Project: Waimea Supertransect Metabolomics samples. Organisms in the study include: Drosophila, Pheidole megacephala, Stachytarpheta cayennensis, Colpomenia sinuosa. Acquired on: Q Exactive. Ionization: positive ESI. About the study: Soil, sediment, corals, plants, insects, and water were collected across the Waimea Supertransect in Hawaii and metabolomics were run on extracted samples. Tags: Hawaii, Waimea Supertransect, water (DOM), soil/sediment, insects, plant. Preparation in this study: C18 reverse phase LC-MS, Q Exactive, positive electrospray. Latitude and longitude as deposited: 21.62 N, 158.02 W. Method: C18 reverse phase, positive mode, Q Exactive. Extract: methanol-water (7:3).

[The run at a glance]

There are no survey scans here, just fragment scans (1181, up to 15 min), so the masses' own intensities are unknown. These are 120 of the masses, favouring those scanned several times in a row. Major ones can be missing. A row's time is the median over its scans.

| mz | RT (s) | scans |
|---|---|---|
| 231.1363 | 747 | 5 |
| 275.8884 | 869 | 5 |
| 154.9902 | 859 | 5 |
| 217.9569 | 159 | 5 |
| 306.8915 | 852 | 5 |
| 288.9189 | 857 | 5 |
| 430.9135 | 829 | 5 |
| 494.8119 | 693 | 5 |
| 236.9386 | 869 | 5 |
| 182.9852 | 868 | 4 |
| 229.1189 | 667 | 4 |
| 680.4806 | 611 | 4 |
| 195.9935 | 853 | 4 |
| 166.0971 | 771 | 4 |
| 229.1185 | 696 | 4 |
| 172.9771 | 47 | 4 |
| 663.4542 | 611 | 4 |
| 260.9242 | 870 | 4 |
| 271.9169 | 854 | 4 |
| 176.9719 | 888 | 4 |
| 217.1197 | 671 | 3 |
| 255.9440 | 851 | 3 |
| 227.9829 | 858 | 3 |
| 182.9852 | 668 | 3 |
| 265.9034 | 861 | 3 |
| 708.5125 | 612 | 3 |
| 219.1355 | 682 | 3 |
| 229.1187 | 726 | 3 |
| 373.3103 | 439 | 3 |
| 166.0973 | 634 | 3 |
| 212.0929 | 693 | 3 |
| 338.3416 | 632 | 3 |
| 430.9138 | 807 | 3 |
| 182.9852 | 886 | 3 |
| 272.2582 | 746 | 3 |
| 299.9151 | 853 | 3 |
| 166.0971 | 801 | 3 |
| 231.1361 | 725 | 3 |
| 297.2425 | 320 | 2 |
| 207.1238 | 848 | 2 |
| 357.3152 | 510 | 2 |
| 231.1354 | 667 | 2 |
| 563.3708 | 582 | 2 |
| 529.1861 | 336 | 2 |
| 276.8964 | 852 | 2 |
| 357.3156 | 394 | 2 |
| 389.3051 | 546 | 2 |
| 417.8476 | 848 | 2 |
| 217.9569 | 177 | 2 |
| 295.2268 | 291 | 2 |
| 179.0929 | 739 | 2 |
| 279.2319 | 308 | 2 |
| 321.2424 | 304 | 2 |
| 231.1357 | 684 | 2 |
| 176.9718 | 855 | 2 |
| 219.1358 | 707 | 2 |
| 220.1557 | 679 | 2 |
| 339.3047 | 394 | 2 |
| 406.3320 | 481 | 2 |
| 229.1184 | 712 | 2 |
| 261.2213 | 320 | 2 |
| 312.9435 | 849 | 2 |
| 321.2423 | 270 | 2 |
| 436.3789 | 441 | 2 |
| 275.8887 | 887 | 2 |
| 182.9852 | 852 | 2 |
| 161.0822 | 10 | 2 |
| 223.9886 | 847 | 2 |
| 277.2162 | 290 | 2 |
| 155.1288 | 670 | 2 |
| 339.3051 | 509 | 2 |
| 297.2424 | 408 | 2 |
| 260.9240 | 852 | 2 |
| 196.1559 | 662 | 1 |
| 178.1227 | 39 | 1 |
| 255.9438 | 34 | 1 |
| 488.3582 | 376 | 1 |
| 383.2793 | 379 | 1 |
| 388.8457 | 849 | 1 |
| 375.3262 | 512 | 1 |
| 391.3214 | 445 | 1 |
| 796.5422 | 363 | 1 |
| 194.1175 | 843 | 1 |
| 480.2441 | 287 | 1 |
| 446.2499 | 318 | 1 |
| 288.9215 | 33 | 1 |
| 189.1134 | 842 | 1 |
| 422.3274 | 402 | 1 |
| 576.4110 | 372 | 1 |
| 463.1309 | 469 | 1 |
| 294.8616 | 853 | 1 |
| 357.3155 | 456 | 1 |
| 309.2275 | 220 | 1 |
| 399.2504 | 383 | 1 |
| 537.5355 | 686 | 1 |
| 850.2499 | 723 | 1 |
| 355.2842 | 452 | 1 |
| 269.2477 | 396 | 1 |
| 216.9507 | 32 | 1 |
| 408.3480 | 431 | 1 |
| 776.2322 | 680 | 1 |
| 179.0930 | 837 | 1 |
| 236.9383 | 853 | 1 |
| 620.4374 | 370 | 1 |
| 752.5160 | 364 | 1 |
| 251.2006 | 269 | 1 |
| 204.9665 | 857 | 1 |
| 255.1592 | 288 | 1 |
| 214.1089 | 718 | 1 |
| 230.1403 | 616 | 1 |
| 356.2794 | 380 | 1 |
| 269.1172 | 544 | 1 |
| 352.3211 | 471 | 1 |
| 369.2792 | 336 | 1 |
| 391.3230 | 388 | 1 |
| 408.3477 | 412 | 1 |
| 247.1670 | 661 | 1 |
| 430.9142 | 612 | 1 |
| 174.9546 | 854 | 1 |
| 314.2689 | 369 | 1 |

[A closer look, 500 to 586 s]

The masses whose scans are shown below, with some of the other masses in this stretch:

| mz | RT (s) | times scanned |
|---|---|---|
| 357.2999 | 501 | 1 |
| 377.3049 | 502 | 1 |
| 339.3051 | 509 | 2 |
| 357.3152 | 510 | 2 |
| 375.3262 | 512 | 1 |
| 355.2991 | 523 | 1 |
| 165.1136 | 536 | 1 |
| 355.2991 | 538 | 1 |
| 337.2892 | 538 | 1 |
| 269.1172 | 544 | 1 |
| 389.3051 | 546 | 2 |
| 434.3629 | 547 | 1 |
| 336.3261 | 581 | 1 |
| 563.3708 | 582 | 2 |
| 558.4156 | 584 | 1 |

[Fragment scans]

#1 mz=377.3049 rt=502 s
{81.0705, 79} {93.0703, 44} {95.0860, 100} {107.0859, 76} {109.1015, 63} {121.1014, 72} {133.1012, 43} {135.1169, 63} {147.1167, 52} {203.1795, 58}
Composition C24H41O3+; not identified further.
Assigned peaks:
81.0705: C6H9+
93.0703: C7H9+
95.0860: C7H11+
107.0859: C8H11+
109.1015: C8H13+
121.1014: C9H13+
133.1012: C10H13+
135.1169: C10H15+
147.1167: C11H15+
203.1795: C15H23+

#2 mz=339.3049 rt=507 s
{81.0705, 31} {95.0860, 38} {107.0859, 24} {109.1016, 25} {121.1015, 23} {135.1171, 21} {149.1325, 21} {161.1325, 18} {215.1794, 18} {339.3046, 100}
Ion formula probably C25H39+.
Assigned peaks:
81.0705: C6H9+
95.0860: C7H11+
107.0859: C8H11+
109.1016: C8H13+
121.1015: C9H13+
135.1171: C10H15+
149.1325: C11H17+
161.1325: C12H17+
215.1794: C16H23+
339.3046: C25H39+ precursor

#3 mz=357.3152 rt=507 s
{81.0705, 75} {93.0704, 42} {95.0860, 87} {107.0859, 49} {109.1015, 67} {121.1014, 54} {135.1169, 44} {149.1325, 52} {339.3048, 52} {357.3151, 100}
Composition C25H41O+; not identified further.
Assigned peaks:
81.0705: C6H9+
93.0704: C7H9+
95.0860: C7H11+
107.0859: C8H11+
109.1015: C8H13+
121.1014: C9H13+
135.1169: C10H15+
149.1325: C11H17+
339.3048: C25H39+ (H2O lost)
357.3151: C25H41O+ precursor

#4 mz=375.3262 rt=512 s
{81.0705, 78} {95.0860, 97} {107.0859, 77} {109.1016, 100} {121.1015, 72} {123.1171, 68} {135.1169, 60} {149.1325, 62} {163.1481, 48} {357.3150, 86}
Composition C25H43O2+; not identified further.
Assigned peaks:
81.0705: C6H9+
95.0860: C7H11+
107.0859: C8H11+
109.1016: C8H13+
121.1015: C9H13+
123.1171: C9H15+
135.1169: C10H15+
149.1325: C11H17+
163.1481: C12H19+
357.3150: C25H41O+ (H2O lost)

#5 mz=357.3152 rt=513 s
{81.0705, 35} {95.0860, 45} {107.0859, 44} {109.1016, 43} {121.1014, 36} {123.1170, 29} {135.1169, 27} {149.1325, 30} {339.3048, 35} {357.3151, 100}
Composition C25H41O+; not identified further.
Assigned peaks:
81.0705: C6H9+
95.0860: C7H11+
107.0859: C8H11+
109.1016: C8H13+
121.1014: C9H13+
123.1170: C9H15+
135.1169: C10H15+
149.1325: C11H17+
339.3048: C25H39+ (H2O lost)
357.3151: C25H41O+ precursor

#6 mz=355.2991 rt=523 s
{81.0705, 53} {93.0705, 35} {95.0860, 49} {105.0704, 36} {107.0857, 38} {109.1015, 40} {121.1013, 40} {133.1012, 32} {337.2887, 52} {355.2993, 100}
Composition C25H39O+; not identified further.
Assigned peaks:
81.0705: C6H9+
93.0705: C7H9+
95.0860: C7H11+
105.0704: C8H9+
107.0857: C8H11+
109.1015: C8H13+
121.1013: C9H13+
133.1012: C10H13+
355.2993: C25H39O+ precursor

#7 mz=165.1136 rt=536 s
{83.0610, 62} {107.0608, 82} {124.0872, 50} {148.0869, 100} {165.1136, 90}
Composition C8H13N4+; not identified further.
Assigned peaks:
83.0610: C4H7N2+ (C4H6N2 lost)
107.0608: C6H7N2+ (C2H6N2 lost)
124.0872: C6H10N3+ (C2H3N lost)
148.0869: C8H10N3+ (NH3 lost)
165.1136: C8H13N4+ precursor

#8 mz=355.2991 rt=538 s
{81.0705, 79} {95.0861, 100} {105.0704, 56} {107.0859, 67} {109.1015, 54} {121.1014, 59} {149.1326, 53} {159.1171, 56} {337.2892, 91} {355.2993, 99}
Composition C25H39O+; not identified further.
Assigned peaks:
81.0705: C6H9+
95.0861: C7H11+
105.0704: C8H9+
107.0859: C8H11+
109.1015: C8H13+
121.1014: C9H13+
149.1326: C11H17+
159.1171: C12H15+
337.2892: C25H37+ (H2O lost)
355.2993: C25H39O+ precursor

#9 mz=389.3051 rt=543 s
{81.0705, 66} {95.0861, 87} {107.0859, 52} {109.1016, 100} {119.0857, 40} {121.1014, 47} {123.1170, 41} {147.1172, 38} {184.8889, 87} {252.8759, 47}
Composition C25H41O3+; not identified further.
Assigned peaks:
81.0705: C6H9+
95.0861: C7H11+
107.0859: C8H11+
109.1016: C8H13+
119.0857: C9H11+
121.1014: C9H13+
123.1170: C9H15+
147.1172: C11H15+

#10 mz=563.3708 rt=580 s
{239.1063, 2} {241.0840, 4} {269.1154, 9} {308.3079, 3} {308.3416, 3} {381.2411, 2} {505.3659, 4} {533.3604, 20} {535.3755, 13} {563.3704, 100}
Composition C34H52NaO5+; not identified further. Another ion of the same compound would help confirm this.
Assigned peaks:
239.1063: C16H15O2+
241.0840: C13H14NaO3+
269.1154: C15H18NaO3+
381.2411: C23H34NaO3+
505.3659: C32H50NaO3+ (C2H2O2 lost)
533.3604: C33H50NaO4+ (CH2O lost)
535.3755: C33H52NaO4+ (CO lost)
563.3704: C34H52NaO5+ precursor

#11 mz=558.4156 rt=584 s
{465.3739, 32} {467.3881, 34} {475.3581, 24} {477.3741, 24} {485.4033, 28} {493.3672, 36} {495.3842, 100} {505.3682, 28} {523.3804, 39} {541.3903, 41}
Composition C34H56NO5+; not identified further.
Assigned peaks:
465.3739: C32H49O2+ (C2H7NO3 lost)
467.3881: C32H51O2+ (C2H5NO3 lost)
475.3581: C33H47O2+
477.3741: C33H49O2+
495.3842: C33H51O3+ (CH5NO2 lost)
505.3682: C34H49O3+ (2 H2O + NH3 lost)
523.3804: C34H51O4+ (H2O + NH3 lost)
541.3903: C34H53O5+ (NH3 lost)

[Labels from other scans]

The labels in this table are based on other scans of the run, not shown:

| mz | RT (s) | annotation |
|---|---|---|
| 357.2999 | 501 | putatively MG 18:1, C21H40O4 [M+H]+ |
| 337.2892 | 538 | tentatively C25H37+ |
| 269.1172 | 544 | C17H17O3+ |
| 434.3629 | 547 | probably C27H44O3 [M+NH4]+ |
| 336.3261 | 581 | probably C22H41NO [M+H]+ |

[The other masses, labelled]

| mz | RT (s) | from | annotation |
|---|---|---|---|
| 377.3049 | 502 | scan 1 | C24H41O3+ |
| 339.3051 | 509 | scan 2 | tentatively C25H39+ |
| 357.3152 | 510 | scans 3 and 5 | C25H41O+ |
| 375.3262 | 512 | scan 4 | C25H43O2+ |
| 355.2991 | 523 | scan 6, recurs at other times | C25H39O+ (perhaps background, or a peak's tail) |
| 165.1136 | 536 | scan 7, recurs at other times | C8H13N4+ (perhaps background, or a peak's tail) |
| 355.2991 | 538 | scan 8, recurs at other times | C25H39O+ (perhaps background, or a peak's tail) |
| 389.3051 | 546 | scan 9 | C25H41O3+ |
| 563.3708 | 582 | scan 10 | probably C34H52NaO5+ |
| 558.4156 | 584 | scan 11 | C34H56NO5+ |